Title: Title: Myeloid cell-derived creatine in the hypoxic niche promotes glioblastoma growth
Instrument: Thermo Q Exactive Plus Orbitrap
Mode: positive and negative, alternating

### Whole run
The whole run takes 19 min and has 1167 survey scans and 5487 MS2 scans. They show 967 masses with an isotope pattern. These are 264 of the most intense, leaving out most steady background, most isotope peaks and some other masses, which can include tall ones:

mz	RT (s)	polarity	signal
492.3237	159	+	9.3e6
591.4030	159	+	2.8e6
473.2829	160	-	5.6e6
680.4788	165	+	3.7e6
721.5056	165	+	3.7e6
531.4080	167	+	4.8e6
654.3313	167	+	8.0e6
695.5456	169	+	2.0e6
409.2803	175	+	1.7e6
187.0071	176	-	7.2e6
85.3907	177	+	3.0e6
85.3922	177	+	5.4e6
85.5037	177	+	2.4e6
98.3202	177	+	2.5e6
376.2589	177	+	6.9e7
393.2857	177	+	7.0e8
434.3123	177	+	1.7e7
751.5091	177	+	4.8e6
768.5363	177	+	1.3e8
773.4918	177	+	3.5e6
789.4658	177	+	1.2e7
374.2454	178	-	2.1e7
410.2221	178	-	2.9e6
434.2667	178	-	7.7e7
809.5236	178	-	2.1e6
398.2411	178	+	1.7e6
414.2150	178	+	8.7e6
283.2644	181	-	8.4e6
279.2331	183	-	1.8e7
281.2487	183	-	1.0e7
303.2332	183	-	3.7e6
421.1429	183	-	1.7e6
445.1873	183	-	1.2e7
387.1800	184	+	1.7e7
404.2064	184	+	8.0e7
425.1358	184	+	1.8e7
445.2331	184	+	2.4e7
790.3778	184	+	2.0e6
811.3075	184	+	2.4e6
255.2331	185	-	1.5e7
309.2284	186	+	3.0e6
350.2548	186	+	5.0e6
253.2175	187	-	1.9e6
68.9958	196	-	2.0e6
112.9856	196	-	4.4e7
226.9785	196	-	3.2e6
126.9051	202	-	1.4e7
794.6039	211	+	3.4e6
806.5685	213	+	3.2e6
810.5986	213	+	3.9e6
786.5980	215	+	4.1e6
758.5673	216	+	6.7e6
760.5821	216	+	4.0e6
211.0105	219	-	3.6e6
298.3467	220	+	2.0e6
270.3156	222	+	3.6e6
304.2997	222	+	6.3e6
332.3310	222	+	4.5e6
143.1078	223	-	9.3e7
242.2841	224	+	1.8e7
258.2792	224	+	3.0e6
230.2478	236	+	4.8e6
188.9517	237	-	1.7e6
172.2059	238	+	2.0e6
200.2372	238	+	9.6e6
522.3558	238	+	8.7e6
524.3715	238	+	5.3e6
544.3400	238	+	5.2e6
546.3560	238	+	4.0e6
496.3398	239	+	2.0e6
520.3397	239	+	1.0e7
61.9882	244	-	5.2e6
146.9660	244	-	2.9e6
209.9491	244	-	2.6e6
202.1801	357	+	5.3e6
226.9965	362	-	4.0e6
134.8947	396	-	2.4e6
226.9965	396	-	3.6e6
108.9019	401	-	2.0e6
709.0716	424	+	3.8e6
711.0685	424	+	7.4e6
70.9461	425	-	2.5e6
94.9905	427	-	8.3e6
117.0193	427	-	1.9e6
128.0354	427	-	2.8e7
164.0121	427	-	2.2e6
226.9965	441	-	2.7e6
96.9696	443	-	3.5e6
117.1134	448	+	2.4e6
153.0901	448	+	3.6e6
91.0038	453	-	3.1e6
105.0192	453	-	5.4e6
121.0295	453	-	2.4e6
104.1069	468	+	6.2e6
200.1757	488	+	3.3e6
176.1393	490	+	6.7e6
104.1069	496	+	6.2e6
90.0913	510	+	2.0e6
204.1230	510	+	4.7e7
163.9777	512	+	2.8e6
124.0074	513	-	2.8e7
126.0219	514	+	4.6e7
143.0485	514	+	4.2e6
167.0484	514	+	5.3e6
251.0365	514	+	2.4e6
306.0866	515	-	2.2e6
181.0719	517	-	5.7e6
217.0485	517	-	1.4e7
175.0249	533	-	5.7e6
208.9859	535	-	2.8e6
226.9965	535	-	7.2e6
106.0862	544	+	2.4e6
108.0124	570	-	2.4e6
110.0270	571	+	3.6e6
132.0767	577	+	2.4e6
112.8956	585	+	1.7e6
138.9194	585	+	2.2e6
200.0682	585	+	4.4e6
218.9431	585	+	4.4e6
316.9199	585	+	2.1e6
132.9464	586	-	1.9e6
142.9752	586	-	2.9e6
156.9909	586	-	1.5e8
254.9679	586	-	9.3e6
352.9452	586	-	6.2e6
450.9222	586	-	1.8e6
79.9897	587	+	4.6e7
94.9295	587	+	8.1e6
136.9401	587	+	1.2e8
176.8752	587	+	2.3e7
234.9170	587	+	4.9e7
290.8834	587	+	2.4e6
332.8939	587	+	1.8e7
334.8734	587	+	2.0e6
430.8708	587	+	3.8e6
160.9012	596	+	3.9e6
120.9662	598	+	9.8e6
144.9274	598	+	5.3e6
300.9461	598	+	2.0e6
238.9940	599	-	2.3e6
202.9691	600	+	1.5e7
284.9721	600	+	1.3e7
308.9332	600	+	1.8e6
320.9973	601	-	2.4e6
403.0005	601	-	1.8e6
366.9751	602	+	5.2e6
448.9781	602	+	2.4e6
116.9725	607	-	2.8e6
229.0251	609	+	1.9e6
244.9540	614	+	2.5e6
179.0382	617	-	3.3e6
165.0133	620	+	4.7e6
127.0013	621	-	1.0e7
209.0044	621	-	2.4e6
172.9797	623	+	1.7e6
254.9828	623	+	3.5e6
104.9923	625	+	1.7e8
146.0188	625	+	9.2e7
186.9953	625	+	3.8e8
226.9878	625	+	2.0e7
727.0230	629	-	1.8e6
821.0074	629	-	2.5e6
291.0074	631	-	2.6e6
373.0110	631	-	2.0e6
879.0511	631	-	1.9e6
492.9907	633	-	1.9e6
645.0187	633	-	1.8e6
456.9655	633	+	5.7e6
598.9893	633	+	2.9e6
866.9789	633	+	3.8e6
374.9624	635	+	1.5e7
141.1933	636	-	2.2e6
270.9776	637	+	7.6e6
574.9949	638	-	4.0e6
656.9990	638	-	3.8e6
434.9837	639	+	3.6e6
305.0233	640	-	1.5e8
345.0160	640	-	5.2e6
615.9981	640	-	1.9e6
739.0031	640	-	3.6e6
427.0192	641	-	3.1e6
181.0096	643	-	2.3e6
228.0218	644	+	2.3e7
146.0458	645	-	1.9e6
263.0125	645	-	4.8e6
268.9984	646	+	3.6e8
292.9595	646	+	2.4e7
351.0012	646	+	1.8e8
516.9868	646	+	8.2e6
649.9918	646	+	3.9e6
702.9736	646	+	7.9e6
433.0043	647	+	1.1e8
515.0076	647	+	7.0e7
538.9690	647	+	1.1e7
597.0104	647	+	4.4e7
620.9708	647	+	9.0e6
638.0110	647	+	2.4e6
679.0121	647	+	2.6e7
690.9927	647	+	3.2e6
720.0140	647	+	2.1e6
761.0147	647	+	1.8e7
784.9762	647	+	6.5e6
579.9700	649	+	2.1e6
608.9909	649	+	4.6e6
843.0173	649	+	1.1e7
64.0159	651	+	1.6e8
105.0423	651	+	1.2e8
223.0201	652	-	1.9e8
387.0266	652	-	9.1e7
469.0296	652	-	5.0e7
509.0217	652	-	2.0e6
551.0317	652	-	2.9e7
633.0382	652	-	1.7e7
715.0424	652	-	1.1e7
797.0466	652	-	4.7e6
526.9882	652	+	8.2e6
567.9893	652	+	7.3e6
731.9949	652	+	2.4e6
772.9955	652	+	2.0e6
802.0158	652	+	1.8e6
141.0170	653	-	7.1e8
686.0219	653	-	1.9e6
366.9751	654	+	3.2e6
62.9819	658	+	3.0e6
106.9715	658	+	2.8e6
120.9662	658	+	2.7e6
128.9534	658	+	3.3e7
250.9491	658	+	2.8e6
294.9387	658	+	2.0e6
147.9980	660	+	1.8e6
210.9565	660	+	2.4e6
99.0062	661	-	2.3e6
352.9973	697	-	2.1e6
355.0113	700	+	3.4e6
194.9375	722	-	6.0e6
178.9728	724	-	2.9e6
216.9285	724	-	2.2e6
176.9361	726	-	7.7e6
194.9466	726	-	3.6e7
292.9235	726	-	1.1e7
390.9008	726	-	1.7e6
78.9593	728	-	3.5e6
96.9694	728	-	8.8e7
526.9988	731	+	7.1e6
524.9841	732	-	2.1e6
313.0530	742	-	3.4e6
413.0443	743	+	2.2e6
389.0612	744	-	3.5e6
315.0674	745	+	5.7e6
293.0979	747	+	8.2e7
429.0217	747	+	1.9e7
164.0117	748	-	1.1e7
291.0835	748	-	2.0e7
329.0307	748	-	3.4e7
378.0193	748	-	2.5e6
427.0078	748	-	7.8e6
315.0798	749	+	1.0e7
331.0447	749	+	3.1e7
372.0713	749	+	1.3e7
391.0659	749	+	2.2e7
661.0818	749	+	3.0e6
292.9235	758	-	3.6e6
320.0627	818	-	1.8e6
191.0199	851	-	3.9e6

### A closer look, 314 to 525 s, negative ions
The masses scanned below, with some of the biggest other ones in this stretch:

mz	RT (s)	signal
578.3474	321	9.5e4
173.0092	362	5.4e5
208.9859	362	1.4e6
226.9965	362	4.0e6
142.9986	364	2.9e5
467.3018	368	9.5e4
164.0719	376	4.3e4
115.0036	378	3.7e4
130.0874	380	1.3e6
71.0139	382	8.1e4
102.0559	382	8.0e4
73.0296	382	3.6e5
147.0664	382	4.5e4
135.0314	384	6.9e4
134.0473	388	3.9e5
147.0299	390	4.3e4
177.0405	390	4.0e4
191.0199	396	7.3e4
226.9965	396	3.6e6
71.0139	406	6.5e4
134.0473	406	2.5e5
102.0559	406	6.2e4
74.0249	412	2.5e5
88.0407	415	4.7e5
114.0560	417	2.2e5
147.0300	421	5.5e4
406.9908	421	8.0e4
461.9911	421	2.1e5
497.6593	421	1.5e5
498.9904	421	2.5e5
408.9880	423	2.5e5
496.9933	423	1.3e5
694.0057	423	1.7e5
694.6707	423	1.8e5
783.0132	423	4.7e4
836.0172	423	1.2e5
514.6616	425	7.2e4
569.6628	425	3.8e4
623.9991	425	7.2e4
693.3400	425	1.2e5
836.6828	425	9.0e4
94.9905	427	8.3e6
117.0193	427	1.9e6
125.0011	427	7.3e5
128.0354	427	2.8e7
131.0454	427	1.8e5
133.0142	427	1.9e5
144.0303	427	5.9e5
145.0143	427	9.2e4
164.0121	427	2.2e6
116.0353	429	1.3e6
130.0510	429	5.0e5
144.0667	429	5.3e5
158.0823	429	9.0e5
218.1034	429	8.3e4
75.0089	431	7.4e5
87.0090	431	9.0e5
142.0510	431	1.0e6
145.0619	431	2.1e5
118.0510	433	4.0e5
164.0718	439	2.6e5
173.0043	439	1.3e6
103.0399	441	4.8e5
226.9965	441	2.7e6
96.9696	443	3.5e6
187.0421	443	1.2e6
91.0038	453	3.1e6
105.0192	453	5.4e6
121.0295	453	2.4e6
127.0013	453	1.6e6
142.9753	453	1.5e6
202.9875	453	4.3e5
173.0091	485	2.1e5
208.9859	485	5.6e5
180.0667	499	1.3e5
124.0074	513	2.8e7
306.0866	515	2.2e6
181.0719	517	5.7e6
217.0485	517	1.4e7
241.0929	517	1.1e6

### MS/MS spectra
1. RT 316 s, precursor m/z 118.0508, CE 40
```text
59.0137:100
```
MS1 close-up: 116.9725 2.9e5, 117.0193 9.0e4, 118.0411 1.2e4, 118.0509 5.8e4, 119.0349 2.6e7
Ion C4H8NO3-, likely [M-H]- of C4H9NO3; structure open. Class: Carboxylic acids and derivatives.
Peak formulas, by exact mass: 59.0137: C2H3O2-
Candidates for C4H9NO3 [M-H]-, with the chance of each: threonine, CC(O)C(N)C(=O)O 0.44 | N-hydroxy-N-(2-hydroxyethyl)acetamide, CC(=O)N(O)CCO 0.09 | .gamma.-Amino-.beta.-hydroxybutyric acid, NCC(O)CC(=O)O 0.08 | N-ethoxy-N-hydroxyacetamide, CCON(O)C(C)=O 0.08 | N-hydroxy-N-(1-hydroxyethyl)acetamide, CC(=O)N(O)C(C)O 0.05 | other 0.26

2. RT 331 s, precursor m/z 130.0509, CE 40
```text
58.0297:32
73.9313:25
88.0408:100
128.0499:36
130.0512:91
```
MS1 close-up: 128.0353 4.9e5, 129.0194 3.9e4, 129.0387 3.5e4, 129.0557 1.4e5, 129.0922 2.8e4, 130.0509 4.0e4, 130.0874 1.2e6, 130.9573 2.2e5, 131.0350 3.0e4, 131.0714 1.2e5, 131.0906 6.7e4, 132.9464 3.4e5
The ion is C5H8NO3-. Class: Carboxylic acids and derivatives.
Peak formulas, by exact mass: 130.0512: C5H8NO3- precursor | 88.0408: C3H6NO2- | 58.0297: C2H4NO-

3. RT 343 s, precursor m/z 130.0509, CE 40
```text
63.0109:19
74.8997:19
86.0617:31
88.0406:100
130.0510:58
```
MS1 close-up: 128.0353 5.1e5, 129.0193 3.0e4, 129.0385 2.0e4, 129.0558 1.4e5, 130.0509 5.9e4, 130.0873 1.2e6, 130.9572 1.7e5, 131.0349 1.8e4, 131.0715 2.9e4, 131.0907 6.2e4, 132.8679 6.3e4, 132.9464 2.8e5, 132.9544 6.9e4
The ion is C5H8NO3-. Class: Carboxylic acids and derivatives.
Peak formulas, by exact mass: 130.0510: C5H8NO3- precursor | 88.0406: C3H6NO2- | 86.0617: C4H8NO- | 63.0109: C4HN-•

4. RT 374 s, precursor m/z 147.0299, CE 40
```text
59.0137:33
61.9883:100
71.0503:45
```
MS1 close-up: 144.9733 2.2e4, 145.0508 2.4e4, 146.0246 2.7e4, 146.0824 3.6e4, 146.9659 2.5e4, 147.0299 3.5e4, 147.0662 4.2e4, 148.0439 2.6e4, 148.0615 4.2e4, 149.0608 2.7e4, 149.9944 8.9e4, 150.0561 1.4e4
Ion formula probably C5H7O5-. The spectrum may be mixed.

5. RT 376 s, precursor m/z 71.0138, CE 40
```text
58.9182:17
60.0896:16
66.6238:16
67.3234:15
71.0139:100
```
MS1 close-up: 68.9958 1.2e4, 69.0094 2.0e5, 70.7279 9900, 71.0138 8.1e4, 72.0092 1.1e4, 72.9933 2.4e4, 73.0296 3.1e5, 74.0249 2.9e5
The ion is C3H3O2-. This scan alone may not settle the call.

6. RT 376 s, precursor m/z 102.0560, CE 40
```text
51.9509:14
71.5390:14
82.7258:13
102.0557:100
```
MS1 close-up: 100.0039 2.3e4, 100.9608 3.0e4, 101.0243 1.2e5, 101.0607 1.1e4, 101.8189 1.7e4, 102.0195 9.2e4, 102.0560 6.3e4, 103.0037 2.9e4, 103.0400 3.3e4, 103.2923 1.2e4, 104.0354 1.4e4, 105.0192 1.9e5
The ion is C4H8NO2-. This scan alone may not settle the call. The spectrum may be mixed.

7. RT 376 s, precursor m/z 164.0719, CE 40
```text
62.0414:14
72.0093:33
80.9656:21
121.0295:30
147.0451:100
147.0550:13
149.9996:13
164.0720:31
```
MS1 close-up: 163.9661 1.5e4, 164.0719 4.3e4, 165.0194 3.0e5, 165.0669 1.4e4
[M-H]- of C9H11NO2; probably Phenylalanine, NC(Cc1ccccc1)C(=O)O or a near isomer.
Peak formulas, by exact mass: 164.0720: C9H10NO2- precursor | 147.0451: C9H7O2- | 121.0295: C7H5O2- | 72.0093: C2H2NO2-
Candidates for C9H11NO2 [M-H]-, with the chance of each: Phenylalanine, NC(Cc1ccccc1)C(=O)O 0.46 | other 0.54

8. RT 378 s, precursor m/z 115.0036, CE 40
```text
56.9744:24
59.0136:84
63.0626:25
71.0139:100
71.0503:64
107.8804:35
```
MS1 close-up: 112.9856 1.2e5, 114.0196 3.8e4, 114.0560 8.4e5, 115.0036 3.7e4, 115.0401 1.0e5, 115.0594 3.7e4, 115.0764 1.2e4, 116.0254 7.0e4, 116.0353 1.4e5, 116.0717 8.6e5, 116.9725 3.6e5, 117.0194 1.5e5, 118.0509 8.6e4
Mass differences fit CO2 to 71.0139. Fragments with one fitting formula: 71.0139 C3H3O2-, 59.0136 C2H3O2-. The spectrum may be mixed.

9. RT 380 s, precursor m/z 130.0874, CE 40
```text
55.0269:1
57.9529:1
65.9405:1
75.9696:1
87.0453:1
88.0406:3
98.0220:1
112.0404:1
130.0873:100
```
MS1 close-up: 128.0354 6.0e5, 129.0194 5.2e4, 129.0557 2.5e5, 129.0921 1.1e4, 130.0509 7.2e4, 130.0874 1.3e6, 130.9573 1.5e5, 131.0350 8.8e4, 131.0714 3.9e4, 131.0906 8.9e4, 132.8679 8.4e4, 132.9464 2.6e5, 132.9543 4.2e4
The ion is C6H12NO2-.

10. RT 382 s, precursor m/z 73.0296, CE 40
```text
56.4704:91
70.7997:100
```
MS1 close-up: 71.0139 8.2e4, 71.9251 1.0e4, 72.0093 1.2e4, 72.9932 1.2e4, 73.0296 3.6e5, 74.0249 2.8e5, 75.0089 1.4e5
The ion is C3H5O2-. Possibly formed in the source. Some main peaks are unassigned, so the spectrum may be mixed.

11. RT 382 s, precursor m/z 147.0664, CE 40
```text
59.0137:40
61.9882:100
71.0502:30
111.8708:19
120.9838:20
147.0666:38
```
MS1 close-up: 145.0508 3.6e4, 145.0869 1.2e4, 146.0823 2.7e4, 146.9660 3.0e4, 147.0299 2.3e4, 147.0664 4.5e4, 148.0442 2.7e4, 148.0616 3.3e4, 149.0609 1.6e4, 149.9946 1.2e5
The ion is C6H11O4-. Some main peaks are unassigned, so the spectrum may be mixed. The spectrum may be mixed.

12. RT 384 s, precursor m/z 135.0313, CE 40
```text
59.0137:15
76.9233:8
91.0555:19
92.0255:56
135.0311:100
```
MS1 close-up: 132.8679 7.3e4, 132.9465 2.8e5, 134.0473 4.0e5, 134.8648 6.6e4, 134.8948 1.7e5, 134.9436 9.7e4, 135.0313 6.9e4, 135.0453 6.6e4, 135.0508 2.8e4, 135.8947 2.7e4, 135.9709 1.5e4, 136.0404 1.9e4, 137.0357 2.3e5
The ion is C5H3N4O-.
Peak formulas, by exact mass: 135.0311: C5H3N4O- precursor | 92.0255: C4H2N3-

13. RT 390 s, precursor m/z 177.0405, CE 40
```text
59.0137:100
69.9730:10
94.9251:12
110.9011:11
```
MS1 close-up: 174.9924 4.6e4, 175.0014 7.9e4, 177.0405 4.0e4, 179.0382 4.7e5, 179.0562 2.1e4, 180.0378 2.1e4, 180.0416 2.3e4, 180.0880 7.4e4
The ion is C6H9O6-.
Peak formulas, by exact mass: 59.0137: C2H3O2-

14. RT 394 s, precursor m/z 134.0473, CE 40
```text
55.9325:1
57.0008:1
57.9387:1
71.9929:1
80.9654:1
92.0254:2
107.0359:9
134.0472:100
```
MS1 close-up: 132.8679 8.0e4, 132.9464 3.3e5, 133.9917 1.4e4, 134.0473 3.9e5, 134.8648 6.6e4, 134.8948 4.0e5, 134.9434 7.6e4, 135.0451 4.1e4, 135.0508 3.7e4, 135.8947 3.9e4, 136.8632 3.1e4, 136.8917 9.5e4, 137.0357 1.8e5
The ion is C5H4N5-. This scan alone may not settle the call.
Peak formulas, by exact mass: 134.0472: C5H4N5- precursor | 107.0359: C4H3N4- | 92.0254: C4H2N3-

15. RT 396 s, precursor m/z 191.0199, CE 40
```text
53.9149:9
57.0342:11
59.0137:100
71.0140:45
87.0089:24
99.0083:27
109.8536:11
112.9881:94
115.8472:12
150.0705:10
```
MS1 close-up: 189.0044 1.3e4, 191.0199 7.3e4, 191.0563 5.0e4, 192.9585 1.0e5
Ion C6H7O7-, likely [M-H]- of C6H8O7; structure open.
Peak formulas, by exact mass: 112.9881: C4HO4- | 99.0083: C4H3O3- | 87.0089: C3H3O3- | 71.0140: C3H3O2- | 59.0137: C2H3O2- | 57.0342: C3H5O-
Candidates for C6H8O7 [M-H]-, with the chance of each: O=C1OC(C(O)CO)C(O)=C1OO 0.06 | 5-[(1S)-1,2-dihydroxyethyl]-3,3-dihydroxyoxolane-2,4-dione, O=C1OC(C(O)CO)C(=O)C1(O)O 0.06 | dehydroascorbate (bicyclic form), O=C1OC2C(O)COC2(O)C1(O)O 0.05 | 5-[(1S)-1,2-dihydroxyethyl]-3,4,5-trihydroxyfuran-2-one, O=C1OC(O)(C(O)CO)C(O)=C1O 0.04 | O=C1OC(C(O)CO)C(O)(O)C1=O (in silico) 0.03 | other 0.76

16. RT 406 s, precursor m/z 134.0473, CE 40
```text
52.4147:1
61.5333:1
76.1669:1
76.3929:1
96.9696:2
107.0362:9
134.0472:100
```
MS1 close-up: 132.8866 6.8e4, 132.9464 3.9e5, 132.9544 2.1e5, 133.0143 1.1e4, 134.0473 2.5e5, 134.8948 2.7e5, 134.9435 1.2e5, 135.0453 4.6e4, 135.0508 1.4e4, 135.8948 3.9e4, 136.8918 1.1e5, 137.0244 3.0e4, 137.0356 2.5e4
The ion is C5H4N5-. This scan alone may not settle the call.
Peak formulas, by exact mass: 134.0472: C5H4N5- precursor | 107.0362: C4H3N4-

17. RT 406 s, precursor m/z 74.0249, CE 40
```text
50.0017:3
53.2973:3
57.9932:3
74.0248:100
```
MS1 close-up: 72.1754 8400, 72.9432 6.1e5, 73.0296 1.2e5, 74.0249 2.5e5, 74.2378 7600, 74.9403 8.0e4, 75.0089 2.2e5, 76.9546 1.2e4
The ion is C2H4NO2-. Possibly formed in the source.

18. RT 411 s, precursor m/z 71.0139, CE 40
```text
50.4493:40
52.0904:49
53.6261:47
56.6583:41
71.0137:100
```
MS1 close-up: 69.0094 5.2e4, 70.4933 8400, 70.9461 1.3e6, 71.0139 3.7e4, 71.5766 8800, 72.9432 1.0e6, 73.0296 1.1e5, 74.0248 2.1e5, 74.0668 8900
The ion is C3H3O2-. Possibly formed in the source. The spectrum may be mixed.

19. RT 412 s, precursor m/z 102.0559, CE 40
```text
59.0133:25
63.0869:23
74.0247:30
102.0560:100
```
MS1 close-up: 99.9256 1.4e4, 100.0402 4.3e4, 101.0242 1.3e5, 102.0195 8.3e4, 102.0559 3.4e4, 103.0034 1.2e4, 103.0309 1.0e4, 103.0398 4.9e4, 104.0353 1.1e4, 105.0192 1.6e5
Ion C4H8NO2-, likely [M-H]- of C4H9NO2; structure open.
Peak formulas, by exact mass: 102.0560: C4H8NO2- precursor | 74.0247: C2H4NO2- | 59.0133: C2H3O2-
Candidates for C4H9NO2 [M-H]-, with the chance of each: N-Ethylglycine, CCNCC(=O)O 0.34 | 3-amino-2-hydroxybutanal, CC(N)C(O)C=O 0.03 | other 0.63

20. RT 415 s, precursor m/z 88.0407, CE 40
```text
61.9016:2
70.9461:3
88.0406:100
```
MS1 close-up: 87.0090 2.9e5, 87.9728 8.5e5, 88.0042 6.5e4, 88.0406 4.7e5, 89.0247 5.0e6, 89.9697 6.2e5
The ion is C3H6NO2-. Possibly formed in the source. The spectrum may be mixed.

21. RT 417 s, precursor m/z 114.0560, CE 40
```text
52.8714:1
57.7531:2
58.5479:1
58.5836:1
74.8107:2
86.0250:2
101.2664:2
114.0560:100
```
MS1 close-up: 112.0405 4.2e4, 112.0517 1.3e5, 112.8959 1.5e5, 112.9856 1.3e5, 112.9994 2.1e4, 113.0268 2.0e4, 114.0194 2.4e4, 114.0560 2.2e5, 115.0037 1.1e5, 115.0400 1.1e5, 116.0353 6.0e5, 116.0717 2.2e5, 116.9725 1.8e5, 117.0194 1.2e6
The ion is C5H8NO2-. This scan alone may not settle the call.

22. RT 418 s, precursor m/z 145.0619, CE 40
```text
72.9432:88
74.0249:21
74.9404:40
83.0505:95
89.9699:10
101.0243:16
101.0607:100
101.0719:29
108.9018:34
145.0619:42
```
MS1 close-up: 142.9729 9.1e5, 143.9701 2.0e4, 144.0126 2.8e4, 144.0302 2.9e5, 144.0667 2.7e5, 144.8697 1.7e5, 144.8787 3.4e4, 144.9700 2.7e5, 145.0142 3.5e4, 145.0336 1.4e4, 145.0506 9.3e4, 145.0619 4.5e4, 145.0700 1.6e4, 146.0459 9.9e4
Ion C5H9N2O3-, likely [M-H]- of C5H10N2O3; structure open. The spectrum may be mixed.

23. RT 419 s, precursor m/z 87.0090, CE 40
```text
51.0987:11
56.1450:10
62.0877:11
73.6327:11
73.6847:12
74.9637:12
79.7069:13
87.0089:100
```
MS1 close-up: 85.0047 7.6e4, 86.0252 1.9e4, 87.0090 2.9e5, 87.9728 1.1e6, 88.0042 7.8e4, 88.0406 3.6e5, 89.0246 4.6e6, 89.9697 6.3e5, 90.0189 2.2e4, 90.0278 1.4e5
Ion formula probably C3H3O3-. This scan alone may not settle the call.

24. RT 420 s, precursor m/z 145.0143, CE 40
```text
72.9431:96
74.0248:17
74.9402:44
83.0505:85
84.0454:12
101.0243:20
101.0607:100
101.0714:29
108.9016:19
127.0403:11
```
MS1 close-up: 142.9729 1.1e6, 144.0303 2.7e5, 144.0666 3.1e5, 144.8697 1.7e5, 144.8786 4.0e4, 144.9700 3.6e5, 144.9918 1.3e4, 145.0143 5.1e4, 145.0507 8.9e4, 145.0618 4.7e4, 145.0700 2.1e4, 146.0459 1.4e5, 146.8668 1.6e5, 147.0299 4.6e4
The ion is C5H5O5-. Some main peaks are unassigned, so the spectrum may be mixed. The spectrum may be mixed.

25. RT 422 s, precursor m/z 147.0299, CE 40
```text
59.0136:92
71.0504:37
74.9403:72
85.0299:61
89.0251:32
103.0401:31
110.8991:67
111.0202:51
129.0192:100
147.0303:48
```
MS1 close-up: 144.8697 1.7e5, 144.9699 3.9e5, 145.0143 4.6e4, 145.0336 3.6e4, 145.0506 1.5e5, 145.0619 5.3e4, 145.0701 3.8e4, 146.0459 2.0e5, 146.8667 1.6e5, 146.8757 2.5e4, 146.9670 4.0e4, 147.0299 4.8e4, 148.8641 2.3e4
The ion is C5H7O5-.
Peak formulas, by exact mass: 147.0303: C5H7O5- precursor | 129.0192: C5H5O4- | 103.0401: C4H7O3- | 89.0251: C3H5O3- | 85.0299: C4H5O2- | 59.0136: C2H3O2-

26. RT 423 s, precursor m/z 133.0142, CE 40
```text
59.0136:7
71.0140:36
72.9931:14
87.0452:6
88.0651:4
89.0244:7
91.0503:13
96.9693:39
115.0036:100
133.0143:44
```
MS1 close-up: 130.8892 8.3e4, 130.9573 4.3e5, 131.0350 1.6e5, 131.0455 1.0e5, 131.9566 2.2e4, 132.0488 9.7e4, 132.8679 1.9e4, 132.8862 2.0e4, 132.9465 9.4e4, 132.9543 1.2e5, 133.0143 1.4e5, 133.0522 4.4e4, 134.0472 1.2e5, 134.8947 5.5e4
The ion is C4H5O5-.
Peak formulas, by exact mass: 133.0143: C4H5O5- precursor | 115.0036: C4H3O4- | 89.0244: C3H5O3- | 72.9931: C2HO3- | 71.0140: C3H3O2- | 59.0136: C2H3O2-

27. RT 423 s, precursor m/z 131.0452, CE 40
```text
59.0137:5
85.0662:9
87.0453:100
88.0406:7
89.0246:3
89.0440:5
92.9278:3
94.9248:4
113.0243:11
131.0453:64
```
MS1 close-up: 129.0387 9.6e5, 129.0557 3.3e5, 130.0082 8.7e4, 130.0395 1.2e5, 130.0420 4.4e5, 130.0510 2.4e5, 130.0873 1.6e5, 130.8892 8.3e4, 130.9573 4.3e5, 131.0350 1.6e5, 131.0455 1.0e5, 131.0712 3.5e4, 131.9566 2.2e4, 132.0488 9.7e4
Fragments with one fitting formula: 88.0406 C3H6NO2-, 87.0453 C4H7O2-, 59.0137 C2H3O2-. The spectrum may be mixed.

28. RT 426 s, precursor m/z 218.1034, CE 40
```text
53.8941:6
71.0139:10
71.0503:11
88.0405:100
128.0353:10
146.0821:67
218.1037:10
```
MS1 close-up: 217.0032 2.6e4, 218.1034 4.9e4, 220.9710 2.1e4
The ion is C9H16NO5-. Class: Organooxygen compounds.
Peak formulas, by exact mass: 218.1037: C9H16NO5- precursor | 146.0821: C6H12NO3- | 128.0353: C5H6NO3- | 88.0405: C3H6NO2- | 71.0503: C4H7O- | 71.0139: C3H3O2-

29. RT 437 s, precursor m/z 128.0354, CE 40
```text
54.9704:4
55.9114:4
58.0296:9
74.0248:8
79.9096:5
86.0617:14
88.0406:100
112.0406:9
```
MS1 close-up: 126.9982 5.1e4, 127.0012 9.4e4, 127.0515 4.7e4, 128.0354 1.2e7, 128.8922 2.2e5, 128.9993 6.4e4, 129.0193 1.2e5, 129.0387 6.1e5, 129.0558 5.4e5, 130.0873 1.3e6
Ion formula probably C5H6NO3-.
Peak formulas, by exact mass: 74.0248: C2H4NO2- | 58.0296: C2H4NO-

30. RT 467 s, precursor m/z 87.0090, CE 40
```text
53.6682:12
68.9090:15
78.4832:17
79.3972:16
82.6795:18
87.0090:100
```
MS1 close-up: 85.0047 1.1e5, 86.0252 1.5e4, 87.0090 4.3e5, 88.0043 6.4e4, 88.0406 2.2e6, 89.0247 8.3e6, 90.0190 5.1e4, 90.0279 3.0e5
The ion is C3H3O3-. This scan alone may not settle the call.

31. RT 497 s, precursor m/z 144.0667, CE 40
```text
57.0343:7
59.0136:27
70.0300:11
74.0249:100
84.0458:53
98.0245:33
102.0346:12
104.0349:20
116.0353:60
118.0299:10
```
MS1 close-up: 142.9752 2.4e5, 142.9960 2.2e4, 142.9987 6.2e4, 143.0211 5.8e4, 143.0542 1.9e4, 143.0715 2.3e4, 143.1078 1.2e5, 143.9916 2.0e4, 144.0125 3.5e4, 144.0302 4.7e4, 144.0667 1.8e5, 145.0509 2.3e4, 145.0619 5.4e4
The ion is C6H10NO3-. Class: Carboxylic acids and derivatives.
Peak formulas, by exact mass: 116.0353: C4H6NO3- | 104.0349: C3H6NO3- | 98.0245: C4H4NO2- | 84.0458: C4H6NO- | 74.0249: C2H4NO2- | 70.0300: C3H4NO- | 59.0136: C2H3O2- | 57.0343: C3H5O-

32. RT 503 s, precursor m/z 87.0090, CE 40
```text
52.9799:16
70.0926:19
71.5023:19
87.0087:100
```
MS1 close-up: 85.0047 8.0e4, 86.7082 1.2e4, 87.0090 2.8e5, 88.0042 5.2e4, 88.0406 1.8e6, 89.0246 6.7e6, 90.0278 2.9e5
The ion is C3H3O3-. This scan alone may not settle the call.

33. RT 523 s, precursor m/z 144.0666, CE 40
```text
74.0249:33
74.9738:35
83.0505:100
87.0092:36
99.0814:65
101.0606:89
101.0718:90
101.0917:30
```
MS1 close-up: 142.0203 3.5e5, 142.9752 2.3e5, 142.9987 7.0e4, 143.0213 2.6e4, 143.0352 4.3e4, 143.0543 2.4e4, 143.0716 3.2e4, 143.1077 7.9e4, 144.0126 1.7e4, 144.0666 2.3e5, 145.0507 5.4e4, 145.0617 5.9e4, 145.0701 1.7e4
Ion formula probably C6H10NO3-.
Peak formulas, by exact mass: 101.0606: C5H9O2- | 87.0092: C3H3O3- | 83.0505: C5H7O- | 74.0249: C2H4NO2-
Candidates for C6H11NO3 [M-H]-, with the chance of each: adipamic acid, NC(=O)CCCCC(=O)O 0.12 | other 0.88

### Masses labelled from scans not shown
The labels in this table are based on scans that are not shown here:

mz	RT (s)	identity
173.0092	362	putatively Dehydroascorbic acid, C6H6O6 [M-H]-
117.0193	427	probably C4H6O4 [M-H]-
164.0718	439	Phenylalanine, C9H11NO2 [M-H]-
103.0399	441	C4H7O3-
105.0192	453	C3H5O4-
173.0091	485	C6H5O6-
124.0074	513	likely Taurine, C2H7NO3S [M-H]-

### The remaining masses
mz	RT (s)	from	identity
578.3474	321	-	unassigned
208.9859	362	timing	probably [M+Cl]- of the molecule that gives 173.0092 (putatively Dehydroascorbic acid)
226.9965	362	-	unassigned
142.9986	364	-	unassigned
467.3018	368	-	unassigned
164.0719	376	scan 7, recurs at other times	likely Phenylalanine or an isomer, C9H11NO2 [M-H]- (perhaps background, or a peak's tail)
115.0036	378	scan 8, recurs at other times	unassigned (perhaps background, or a peak's tail)
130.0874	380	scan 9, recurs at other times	probably C6H12NO2- (perhaps background, or a peak's tail)
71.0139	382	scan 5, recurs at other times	probably C3H3O2- (perhaps background, or a peak's tail)
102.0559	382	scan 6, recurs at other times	probably C4H8NO2- (the spectrum may be mixed) (perhaps background, or a peak's tail)
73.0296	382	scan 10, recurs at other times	probably C3H5O2- (the spectrum may be mixed) (perhaps background, or a peak's tail)
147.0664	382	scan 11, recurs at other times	probably C6H11O4- (the spectrum may be mixed) (perhaps background, or a peak's tail)
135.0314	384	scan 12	C5H3N4O-
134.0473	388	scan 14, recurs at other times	probably C5H4N5- (perhaps background, or a peak's tail)
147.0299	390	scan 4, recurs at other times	tentatively C5H7O5- (the spectrum may be mixed) (perhaps background, or a peak's tail)
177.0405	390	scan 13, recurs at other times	C6H9O6- (perhaps background, or a peak's tail)
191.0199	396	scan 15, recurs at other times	probably C6H8O7 [M-H]- (perhaps background, or a peak's tail)
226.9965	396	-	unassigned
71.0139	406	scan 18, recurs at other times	probably C3H3O2- (the spectrum may be mixed) (perhaps background, or a peak's tail)
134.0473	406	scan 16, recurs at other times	probably C5H4N5- (perhaps background, or a peak's tail)
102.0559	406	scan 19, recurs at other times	probably C4H9NO2 [M-H]- (perhaps background, or a peak's tail)
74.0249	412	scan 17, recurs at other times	probably C2H4NO2- (perhaps background, or a peak's tail)
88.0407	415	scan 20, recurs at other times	probably C3H6NO2- (the spectrum may be mixed) (perhaps background, or a peak's tail)
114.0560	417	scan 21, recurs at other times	probably C5H8NO2- (perhaps background, or a peak's tail)
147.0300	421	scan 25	C5H7O5-
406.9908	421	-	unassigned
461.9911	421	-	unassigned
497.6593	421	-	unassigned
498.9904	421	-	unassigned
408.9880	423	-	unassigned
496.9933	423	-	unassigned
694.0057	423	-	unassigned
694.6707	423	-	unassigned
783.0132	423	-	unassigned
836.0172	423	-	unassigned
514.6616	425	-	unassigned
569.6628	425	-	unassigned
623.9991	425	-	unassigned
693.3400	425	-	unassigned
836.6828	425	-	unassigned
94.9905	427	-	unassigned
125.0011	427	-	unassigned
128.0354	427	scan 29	tentatively C5H6NO3-
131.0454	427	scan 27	unassigned
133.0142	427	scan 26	C4H5O5-
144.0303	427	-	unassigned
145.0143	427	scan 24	probably C5H5O5- (the spectrum may be mixed)
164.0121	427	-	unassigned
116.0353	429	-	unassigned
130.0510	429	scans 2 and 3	C5H8NO3-
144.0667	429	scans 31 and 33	C6H10NO3-
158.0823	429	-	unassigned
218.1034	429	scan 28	C9H16NO5-
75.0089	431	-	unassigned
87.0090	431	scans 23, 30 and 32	tentatively C3H3O3-
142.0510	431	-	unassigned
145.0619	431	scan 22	probably C5H10N2O3 [M-H]- (the spectrum may be mixed)
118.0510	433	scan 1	probably C4H9NO3 [M-H]-
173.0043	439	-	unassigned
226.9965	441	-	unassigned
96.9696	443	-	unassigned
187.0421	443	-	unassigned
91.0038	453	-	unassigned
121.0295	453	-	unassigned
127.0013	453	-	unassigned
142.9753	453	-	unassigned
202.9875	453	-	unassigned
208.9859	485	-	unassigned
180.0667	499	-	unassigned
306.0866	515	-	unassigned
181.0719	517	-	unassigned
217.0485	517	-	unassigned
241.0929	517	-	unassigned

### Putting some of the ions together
- At 362 s, 2 masses probably come from one molecule, putatively Dehydroascorbic acid (C6H6O6): 173.0092 [M-H]- and 208.9859 [M+Cl]-.